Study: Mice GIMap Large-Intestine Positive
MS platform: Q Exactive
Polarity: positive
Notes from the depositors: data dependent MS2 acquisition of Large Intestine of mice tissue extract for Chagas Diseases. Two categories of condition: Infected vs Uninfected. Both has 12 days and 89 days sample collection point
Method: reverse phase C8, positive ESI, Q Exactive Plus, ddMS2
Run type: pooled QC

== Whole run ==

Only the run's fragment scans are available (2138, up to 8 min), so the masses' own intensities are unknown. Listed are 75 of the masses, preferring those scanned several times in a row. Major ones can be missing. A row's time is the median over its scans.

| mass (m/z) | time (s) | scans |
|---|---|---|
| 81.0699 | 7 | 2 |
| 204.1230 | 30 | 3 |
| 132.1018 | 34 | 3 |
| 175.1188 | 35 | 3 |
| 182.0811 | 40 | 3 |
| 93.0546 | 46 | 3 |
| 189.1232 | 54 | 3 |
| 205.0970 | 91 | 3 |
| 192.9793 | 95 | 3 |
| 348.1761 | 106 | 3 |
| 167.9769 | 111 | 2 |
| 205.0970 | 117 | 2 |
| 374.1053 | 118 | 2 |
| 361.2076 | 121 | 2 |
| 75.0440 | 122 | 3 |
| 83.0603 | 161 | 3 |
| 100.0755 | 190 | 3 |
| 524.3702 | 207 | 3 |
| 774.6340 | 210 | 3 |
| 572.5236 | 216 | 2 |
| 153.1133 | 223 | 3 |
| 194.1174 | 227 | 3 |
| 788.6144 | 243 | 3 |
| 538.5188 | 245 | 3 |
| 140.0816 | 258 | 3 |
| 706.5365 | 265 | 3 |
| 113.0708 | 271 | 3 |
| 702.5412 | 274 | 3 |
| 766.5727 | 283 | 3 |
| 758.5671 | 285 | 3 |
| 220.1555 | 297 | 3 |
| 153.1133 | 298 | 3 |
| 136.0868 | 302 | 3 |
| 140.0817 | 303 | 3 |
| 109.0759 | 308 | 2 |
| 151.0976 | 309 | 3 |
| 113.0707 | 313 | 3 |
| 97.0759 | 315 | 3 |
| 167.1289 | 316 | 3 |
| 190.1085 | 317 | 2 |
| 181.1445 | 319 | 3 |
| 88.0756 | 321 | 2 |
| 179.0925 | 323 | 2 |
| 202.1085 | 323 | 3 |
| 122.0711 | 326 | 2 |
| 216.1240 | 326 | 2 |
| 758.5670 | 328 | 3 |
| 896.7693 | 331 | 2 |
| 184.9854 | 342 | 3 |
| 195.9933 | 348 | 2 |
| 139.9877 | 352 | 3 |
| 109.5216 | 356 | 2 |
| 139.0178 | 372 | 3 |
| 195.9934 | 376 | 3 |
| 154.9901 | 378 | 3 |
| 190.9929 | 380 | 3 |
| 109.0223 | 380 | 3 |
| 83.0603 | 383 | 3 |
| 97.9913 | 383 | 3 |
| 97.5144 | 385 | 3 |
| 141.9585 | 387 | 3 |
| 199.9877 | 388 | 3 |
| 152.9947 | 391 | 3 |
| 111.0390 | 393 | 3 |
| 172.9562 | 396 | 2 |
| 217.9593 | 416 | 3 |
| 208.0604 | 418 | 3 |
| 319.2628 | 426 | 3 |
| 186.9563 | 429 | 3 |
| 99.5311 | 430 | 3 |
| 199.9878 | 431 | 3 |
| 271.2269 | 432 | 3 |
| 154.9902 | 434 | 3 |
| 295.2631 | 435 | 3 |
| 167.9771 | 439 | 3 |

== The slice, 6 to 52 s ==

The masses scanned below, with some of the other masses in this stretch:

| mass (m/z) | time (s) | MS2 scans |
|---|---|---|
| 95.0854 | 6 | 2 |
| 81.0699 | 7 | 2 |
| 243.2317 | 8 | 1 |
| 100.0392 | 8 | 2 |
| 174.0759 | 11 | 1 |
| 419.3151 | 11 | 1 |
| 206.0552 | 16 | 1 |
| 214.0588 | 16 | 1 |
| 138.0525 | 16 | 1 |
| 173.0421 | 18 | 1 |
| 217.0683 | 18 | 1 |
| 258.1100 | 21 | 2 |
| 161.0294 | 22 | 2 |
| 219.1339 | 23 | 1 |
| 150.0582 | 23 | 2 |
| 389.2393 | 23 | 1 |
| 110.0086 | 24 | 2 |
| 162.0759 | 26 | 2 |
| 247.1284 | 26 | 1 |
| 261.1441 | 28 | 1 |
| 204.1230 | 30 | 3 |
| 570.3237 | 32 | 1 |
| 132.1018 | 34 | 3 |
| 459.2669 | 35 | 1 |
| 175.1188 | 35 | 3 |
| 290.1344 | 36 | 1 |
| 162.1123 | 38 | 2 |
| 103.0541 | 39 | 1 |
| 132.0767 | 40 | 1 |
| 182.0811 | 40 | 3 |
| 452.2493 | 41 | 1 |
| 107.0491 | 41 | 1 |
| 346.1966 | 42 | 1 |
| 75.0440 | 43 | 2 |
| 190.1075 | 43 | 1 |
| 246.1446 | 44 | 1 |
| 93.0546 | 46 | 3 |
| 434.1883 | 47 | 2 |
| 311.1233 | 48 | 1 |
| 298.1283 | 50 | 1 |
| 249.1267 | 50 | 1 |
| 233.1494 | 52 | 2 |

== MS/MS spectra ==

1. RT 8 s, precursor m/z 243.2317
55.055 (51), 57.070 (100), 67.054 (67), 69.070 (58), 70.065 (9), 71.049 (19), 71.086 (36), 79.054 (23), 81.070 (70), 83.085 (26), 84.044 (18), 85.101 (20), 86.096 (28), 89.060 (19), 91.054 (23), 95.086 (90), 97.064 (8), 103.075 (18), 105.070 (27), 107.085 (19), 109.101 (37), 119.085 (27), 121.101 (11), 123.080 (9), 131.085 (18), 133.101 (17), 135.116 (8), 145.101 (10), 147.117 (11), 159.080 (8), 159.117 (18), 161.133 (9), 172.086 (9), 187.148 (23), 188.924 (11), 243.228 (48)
Ion C15H31O2+; neutral C15H30O2, RDBE 1; structure open.
Peak assignments: 121.101 C9H13+ | 109.101 C8H13+ | 107.085 C8H11+ | 103.075 C5H11O2+ | 97.064 C6H9O+ | 95.086 C7H11+ | 85.101 C6H13+ | 83.085 C6H11+ | 81.070 C6H9+ | 79.054 C6H7+ | 71.086 C5H11+ | 71.049 C4H7O+ | 69.070 C5H9+ | 67.054 C5H7+ | 57.070 C4H9+ | 55.055 C4H7+

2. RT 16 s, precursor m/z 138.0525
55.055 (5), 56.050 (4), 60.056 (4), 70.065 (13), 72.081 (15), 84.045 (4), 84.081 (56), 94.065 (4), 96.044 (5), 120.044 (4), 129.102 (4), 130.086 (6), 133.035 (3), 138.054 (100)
Composition C5H9NNaO2+; not identified further. May be an in-source fragment.

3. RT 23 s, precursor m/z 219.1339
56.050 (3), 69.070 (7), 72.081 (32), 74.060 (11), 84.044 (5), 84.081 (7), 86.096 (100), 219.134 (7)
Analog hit: gamma-Glutamyl-2-aminobutyric acid | CCC(NC(=O)CCC(N)C(=O)O)C(=O)O | [M+H]+ | delta -13.9793 | +H2 -O. Formula C9H18N2O4, [M+H]+. Probably a carbonyl reduced to CH2; the site is not known. The scaffold is a hypothesis.
Peak assignments: 219.134 C9H19N2O4+ (precursor) | 86.096 C5H12N+ | 84.081 C5H10N+ | 84.044 C4H6NO+ | 74.060 C3H8NO+ | 72.081 C4H10N+ | 69.070 C5H9+ | 56.050 C3H6N+

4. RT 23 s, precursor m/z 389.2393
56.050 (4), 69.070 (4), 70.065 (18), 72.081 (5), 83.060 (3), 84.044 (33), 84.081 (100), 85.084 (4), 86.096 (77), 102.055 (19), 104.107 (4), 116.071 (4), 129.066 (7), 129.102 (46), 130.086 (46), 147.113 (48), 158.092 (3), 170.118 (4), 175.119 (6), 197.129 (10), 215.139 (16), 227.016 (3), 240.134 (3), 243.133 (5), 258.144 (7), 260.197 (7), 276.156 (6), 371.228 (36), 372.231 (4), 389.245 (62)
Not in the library, but it fragments like glutaminylleucyllysine (CC(C)CC(NC(=O)C(N)CCC(N)=O)C(=O)NC(CCCCN)C(=O)O) offset by +0.9840 = +O -HN. Formula C17H32N4O6, [M+H]+. Probably NH replaced by O (such as amide to acid); the site is not known. The link is tentative.
Peak assignments: 371.228 C17H31N4O5+ (H2O lost) | 260.197 C12H26N3O3+ | 258.144 C11H20N3O4+ | 215.139 C10H19N2O3+ | 175.119 C6H15N4O2+ | 170.118 C9H16NO2+ | 158.092 C6H12N3O2+ | 147.113 C6H15N2O2+ | 130.086 C6H12NO2+ | 129.102 C6H13N2O+ | 129.066 C5H9N2O2+ | 116.071 C5H10NO2+ | 102.055 C4H8NO2+ | 86.096 C5H12N+ | 84.081 C5H10N+ | 84.044 C4H6NO+ | 83.060 C4H7N2+ | 72.081 C4H10N+ | 70.065 C4H8N+

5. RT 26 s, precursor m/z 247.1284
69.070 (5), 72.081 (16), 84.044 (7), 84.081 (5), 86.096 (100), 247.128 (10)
Likely formula C10H18N2O5 ([M+H]+, ion C10H19N2O5+). Estimated probability 0.98. Class: Carboxylic acids and derivatives.
Chance of each structure for C10H18N2O5 [M+H]+: 0.14 Ile-Asp, CCC(C)C(N)C(=O)NC(CC(=O)O)C(=O)O | 0.12 Leu-Asp, CC(C)CC(N)C(=O)NC(CC(=O)O)C(=O)O | 0.03 Asp-Ile, CCC(C)C(NC(=O)C(N)CC(=O)O)C(=O)O | 0.71 something else
Peak assignments: 247.128 C10H19N2O5+ (precursor) | 86.096 C5H12N+ | 84.081 C5H10N+ | 84.044 C4H6NO+ | 72.081 C4H10N+ | 69.070 C5H9+

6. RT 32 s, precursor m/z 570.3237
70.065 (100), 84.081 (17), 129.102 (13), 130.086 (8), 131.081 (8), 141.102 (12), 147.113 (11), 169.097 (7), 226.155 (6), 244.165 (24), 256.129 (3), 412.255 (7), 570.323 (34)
Likely formula C25H43N7O8 ([M+H]+, ion C25H44N7O8+). Estimated probability 1.00. Class: Polypeptides.
Chance of each structure for C25H43N7O8 [M+H]+: 0.17 CC(NC(=O)C(N)CO)C(=O)N1CCCC1C(=O)NC(C)C(=O)N1CCCC1C(=O)NC(CCCCN)C(=O)O (in silico) | 0.83 something else
Peak assignments: 570.323 C25H44N7O8+ (precursor) | 412.255 C19H34N5O5+ | 244.165 C11H22N3O3+ | 226.155 C11H20N3O2+ | 169.097 C8H13N2O2+ | 147.113 C6H15N2O2+ | 141.102 C7H13N2O+ | 131.081 C5H11N2O2+ | 130.086 C6H12NO2+ | 129.102 C6H13N2O+ | 84.081 C5H10N+ | 70.065 C4H8N+

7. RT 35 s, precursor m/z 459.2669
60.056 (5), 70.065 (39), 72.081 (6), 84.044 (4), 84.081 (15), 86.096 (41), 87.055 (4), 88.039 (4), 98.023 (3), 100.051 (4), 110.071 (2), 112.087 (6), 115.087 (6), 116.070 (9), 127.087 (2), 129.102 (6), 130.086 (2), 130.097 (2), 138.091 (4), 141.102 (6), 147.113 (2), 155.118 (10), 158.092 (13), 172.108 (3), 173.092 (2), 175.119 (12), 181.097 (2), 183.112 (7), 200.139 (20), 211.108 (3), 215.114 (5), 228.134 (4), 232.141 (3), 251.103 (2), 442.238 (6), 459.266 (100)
Likely formula C18H34N8O6 ([M+H]+, ion C18H35N8O6+). Estimated probability 0.95. Class: Polypeptides.
Chance of each structure for C18H34N8O6 [M+H]+: 0.12 CC(C)CC(NC(=O)C(N)CC(N)=O)C(=O)NCC(=O)NC(CCCNC(=N)N)C(=O)O (in silico) | 0.88 something else
Peak assignments: 459.266 C18H35N8O6+ (precursor) | 251.103 C12H15N2O4+ | 228.134 C10H18N3O3+ | 215.114 C8H15N4O3+ | 211.108 C10H15N2O3+ | 200.139 C9H18N3O2+ | 183.112 C9H15N2O2+ | 181.097 C9H13N2O2+ | 175.119 C6H15N4O2+ | 173.092 C7H13N2O3+ | 172.108 C7H14N3O2+ | 158.092 C6H12N3O2+ | 155.118 C8H15N2O+ | 147.113 C6H15N2O2+ | 141.102 C7H13N2O+ | 138.091 C8H12NO+ | 130.097 C5H12N3O+ | 130.086 C6H12NO2+ | 129.102 C6H13N2O+ | 127.087 C6H11N2O+ | 116.070 C5H10NO2+ | 115.087 C5H11N2O+ | 112.087 C5H10N3+ | 110.071 C5H8N3+ | 100.051 C3H6N3O+ | 98.023 C4H4NO2+ | 88.039 C3H6NO2+ | 87.055 C3H7N2O+ | 86.096 C5H12N+ | 84.081 C5H10N+ | 84.044 C4H6NO+ | 72.081 C4H10N+ | 70.065 C4H8N+

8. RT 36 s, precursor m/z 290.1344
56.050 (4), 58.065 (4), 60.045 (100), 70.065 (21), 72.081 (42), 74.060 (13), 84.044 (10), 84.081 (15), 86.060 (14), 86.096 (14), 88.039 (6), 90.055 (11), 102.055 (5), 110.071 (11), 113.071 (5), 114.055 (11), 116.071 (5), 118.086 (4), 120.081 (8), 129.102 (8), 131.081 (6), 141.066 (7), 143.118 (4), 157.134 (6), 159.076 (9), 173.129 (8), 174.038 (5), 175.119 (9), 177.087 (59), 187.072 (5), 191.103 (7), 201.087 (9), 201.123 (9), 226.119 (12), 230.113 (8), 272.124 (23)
Likely formula C11H19N3O6 ([M+H]+, ion C11H20N3O6+). Estimated probability 0.98. Class: Polypeptides.
Chance of each structure for C11H19N3O6 [M+H]+: 0.22 CC(=O)NC(C)C(=O)NC(CO)C(=O)NC(C)C(=O)O (in silico) | 0.78 something else
Peak assignments: 272.124 C11H18N3O5+ (H2O lost) | 230.113 C9H16N3O4+ (C2H4O2 lost) | 226.119 C10H16N3O3+ (CH2O2 + H2O lost) | 201.123 C9H17N2O3+ (C2H3NO3 lost) | 201.087 C8H13N2O4+ (C3H7NO2 lost) | 191.103 C7H15N2O4+ (C4H5NO2 lost) | 187.072 C7H11N2O4+ | 177.087 C6H13N2O4+ | 173.129 C8H17N2O2+ | 159.076 C6H11N2O3+ | 157.134 C8H17N2O+ | 143.118 C7H15N2O+ | 141.066 C6H9N2O2+ | 131.081 C5H11N2O2+ | 129.102 C6H13N2O+ | 120.081 C8H10N+ | 118.086 C5H12NO2+ | 116.071 C5H10NO2+ | 114.055 C5H8NO2+ | 113.071 C5H9N2O+ | 110.071 C5H8N3+ | 102.055 C4H8NO2+ | 90.055 C3H8NO2+ | 88.039 C3H6NO2+ | 86.096 C5H12N+ | 86.060 C4H8NO+ | 84.081 C5H10N+ | 84.044 C4H6NO+ | 74.060 C3H8NO+ | 72.081 C4H10N+ | 70.065 C4H8N+ | 60.045 C2H6NO+ | 58.065 C3H8N+ | 56.050 C3H6N+

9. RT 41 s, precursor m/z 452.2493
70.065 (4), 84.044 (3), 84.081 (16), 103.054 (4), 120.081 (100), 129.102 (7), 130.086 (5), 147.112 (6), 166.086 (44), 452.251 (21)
Composition C21H34N5O6+; not identified further. Estimated probability 1.00. Class: Polypeptides.
Peak assignments: 452.251 C21H34N5O6+ (precursor) | 166.086 C9H12NO2+ | 147.112 C6H15N2O2+ | 130.086 C6H12NO2+ | 129.102 C6H13N2O+ | 120.081 C8H10N+ | 84.081 C5H10N+

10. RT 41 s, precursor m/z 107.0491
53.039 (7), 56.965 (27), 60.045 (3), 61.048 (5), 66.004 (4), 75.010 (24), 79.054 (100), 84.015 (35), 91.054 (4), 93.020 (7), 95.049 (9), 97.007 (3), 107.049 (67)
Composition C7H7O+; not identified further. Estimated probability 1.00.
Peak assignments: 79.054 C6H7+ (CO lost) | 53.039 C4H5+ (C3H2O lost)

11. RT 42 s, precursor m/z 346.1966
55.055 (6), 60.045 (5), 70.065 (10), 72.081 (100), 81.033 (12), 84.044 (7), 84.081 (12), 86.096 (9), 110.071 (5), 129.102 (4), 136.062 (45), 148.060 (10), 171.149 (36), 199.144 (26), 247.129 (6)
Tentatively Val-Val-Glu, CC(C)C(N)C(=O)NC(C(=O)NC(CCC(=O)O)C(=O)O)C(C)C or a related isomer (C15H27N3O6, [M+H]+). Estimated probability 0.51.
Chance of each structure for C15H27N3O6 [M+H]+: 0.39 Val-Val-Glu, CC(C)C(N)C(=O)NC(C(=O)NC(CCC(=O)O)C(=O)O)C(C)C | 0.03 Val-Glu-Val, CC(C)C(N)C(=O)NC(CCC(=O)O)C(=O)NC(C(=O)O)C(C)C | 0.58 something else
Peak assignments: 247.129 C10H19N2O5+ (C5H9NO lost) | 199.144 C10H19N2O2+ | 171.149 C9H19N2O+ | 148.060 C5H10NO4+ | 110.071 C5H8N3+ | 86.096 C5H12N+ | 84.081 C5H10N+ | 84.044 C4H6NO+ | 81.033 C5H5O+ | 72.081 C4H10N+ | 70.065 C4H8N+ | 60.045 C2H6NO+ | 55.055 C4H7+

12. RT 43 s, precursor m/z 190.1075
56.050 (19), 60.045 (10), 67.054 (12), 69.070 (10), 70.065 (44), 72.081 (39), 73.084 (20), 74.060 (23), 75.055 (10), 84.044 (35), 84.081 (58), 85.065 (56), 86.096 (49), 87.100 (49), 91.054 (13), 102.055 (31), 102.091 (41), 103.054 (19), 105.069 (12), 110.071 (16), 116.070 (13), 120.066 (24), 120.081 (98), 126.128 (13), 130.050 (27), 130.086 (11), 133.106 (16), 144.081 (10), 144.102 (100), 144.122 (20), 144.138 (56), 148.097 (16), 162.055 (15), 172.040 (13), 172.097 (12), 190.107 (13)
Composition C8H16NO4+; not identified further. Estimated probability 1.00. Class: Carboxylic acids and derivatives.
Peak assignments: 190.107 C8H16NO4+ (precursor) | 172.097 C8H14NO3+ (H2O lost) | 148.097 C6H14NO3+ (C2H2O lost) | 144.102 C7H14NO2+ (CH2O2 lost) | 130.086 C6H12NO2+ (C2H4O2 lost) | 130.050 C5H8NO3+ (C3H8O lost) | 120.066 C4H10NO3+ (C4H6O lost) | 116.070 C5H10NO2+ (C3H6O2 lost) | 102.091 C5H12NO+ (C3H4O3 lost) | 102.055 C4H8NO2+ (C4H8O2 lost) | 91.054 C7H7+ | 86.096 C5H12N+ | 85.065 C5H9O+ | 84.081 C5H10N+ | 84.044 C4H6NO+ | 74.060 C3H8NO+ | 72.081 C4H10N+ | 70.065 C4H8N+ | 69.070 C5H9+ | 67.054 C5H7+ | 60.045 C2H6NO+ | 56.050 C3H6N+

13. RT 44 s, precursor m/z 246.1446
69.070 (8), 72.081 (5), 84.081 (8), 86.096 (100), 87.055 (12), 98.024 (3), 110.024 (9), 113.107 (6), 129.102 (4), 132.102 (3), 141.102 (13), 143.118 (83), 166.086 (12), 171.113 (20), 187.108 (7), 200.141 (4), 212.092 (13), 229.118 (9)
Likely formula C10H19N3O4 ([M+H]+, ion C10H20N3O4+). Estimated probability 0.99. Class: Carboxylic acids and derivatives.
Peak assignments: 229.118 C10H17N2O4+ (NH3 lost) | 187.108 C8H15N2O3+ (C2H5NO lost) | 171.113 C8H15N2O2+ (C2H5NO2 lost) | 166.086 C9H12NO2+ | 143.118 C7H15N2O+ | 141.102 C7H13N2O+ | 113.107 C6H13N2+ | 110.024 C5H4NO2+ | 87.055 C3H7N2O+ | 86.096 C5H12N+ | 84.081 C5H10N+ | 72.081 C4H10N+ | 69.070 C5H9+

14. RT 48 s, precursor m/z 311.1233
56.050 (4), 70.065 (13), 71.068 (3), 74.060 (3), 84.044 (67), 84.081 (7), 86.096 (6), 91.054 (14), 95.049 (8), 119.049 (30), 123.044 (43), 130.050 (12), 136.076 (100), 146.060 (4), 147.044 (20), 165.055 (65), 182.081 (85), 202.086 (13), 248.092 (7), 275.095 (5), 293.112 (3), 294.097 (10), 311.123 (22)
Neutral formula C14H18N2O6 ([M+H]+); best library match Glutamyltyrosine, SMILES NC(CCC(=O)NC(Cc1ccc(O)cc1)C(=O)O)C(=O)O. Stereochemistry is not determined. Compound class: Organic acids and derivatives > Carboxylic acids and derivatives.
Peak assignments: 311.123 C14H19N2O6+ (precursor) | 294.097 C14H16NO6+ (NH3 lost) | 248.092 C13H14NO4+ (CH5NO2 lost) | 202.086 C12H12NO2+ | 182.081 C9H12NO3+ (piece *NC(Cc1ccc(O)cc1)C(=O)O) | 165.055 C9H9O3+ (piece *C(Cc1ccc(O)cc1)C(=O)O) | 147.044 C9H7O2+ | 136.076 C8H10NO+ tyrosine immonium | 130.050 C5H8NO3+ (piece *C(=O)CCC(N)C(=O)O) | 123.044 C7H7O2+ | 119.049 C8H7O+ | 95.049 C6H7O+ (piece *c1ccc(O)cc1) | 91.054 C7H7+ benzyl/tropylium | 84.044 C4H6NO+

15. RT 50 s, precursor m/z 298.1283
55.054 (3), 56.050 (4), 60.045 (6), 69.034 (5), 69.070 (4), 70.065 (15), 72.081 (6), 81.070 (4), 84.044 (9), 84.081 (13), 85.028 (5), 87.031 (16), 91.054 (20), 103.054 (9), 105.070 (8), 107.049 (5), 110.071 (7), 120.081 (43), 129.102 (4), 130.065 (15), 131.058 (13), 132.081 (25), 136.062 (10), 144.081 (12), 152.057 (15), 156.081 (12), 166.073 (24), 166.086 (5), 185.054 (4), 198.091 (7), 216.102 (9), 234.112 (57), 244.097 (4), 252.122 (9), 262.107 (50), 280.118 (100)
Likely formula C14H19NO6 ([M+H]+, ion C14H20NO6+). Estimated probability 0.94. Class: Carboxylic acids and derivatives.
Chance of each structure for C14H19NO6 [M+H]+: 0.24 O=C(O)C(Cc1ccccc1)NCC1(O)OCC(O)C1O | 0.19 O=C(O)C(Cc1ccccc1)NCC(=O)C(O)C(O)CO | 0.57 something else
Peak assignments: 280.118 C14H18NO5+ (H2O lost) | 262.107 C14H16NO4+ (2 H2O lost) | 252.122 C13H18NO4+ (CH2O2 lost) | 244.097 C14H14NO3+ (3 H2O lost) | 234.112 C13H16NO3+ (CH2O2 + H2O lost) | 216.102 C13H14NO2+ | 198.091 C13H12NO+ | 166.086 C9H12NO2+ | 156.081 C11H10N+ | 144.081 C10H10N+ | 132.081 C9H10N+ | 130.065 C9H8N+ | 120.081 C8H10N+ | 107.049 C7H7O+ | 105.070 C8H9+ | 103.054 C8H7+ | 91.054 C7H7+ | 85.028 C4H5O2+ | 84.081 C5H10N+ | 84.044 C4H6NO+ | 72.081 C4H10N+ | 70.065 C4H8N+ | 69.070 C5H9+ | 69.034 C4H5O+ | 60.045 C2H6NO+ | 56.050 C3H6N+

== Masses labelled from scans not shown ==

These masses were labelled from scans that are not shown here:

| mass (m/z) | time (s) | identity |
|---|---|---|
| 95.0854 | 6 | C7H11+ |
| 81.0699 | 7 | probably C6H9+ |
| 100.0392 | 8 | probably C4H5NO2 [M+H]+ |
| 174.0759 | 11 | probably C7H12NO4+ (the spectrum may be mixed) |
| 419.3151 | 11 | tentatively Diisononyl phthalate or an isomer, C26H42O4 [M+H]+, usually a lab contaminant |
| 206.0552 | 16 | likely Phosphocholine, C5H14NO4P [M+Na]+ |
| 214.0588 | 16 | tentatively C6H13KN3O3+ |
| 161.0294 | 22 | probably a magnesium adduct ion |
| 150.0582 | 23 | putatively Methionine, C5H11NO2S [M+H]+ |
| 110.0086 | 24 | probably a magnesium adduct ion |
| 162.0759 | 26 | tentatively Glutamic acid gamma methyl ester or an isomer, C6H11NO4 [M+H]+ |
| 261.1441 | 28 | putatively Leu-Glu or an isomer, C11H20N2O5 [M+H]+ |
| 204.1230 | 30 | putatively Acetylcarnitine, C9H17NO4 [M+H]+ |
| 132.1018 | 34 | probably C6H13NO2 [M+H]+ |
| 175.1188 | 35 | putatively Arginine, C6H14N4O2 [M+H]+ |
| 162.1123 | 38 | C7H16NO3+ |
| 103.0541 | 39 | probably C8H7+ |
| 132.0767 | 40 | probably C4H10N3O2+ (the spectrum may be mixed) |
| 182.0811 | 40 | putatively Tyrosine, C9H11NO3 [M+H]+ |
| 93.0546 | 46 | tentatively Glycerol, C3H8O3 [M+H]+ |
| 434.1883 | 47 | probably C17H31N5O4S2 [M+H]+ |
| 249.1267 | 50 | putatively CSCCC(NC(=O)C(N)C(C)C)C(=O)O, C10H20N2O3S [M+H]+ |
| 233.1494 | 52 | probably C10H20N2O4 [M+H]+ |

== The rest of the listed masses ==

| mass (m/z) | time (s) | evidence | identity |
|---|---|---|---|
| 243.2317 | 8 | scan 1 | C15H31O2+ |
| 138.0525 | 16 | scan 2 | probably C5H9NNaO2+ |
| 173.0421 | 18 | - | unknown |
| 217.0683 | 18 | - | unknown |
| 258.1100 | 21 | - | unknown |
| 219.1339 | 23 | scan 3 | probably C9H18N2O4 [M+H]+ |
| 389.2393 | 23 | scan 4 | probably C17H32N4O6 [M+H]+ |
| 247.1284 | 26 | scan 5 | probably C10H18N2O5 [M+H]+ |
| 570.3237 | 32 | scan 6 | probably C25H43N7O8 [M+H]+ |
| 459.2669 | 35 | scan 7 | probably C18H34N8O6 [M+H]+ |
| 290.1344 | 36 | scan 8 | probably C11H19N3O6 [M+H]+ |
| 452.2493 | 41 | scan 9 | C21H34N5O6+ |
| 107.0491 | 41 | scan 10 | C7H7O+ |
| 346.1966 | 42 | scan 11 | tentatively Val-Val-Glu or an isomer, C15H27N3O6 [M+H]+ |
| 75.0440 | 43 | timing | probably [M+H-H2O]+ of the molecule that gives 93.0546 (tentatively Glycerol) |
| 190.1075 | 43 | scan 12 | C8H16NO4+ |
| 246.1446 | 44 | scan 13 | probably C10H19N3O4 [M+H]+ |
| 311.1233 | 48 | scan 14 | putatively Glutamyltyrosine, C14H18N2O6 [M+H]+ |
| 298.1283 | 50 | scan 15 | probably C14H19NO6 [M+H]+ |

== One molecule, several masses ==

- At 46 s, 2 masses probably come from one molecule, tentatively Glycerol (C3H8O3): 93.0546 [M+H]+ and 75.0440 [M+H-H2O]+.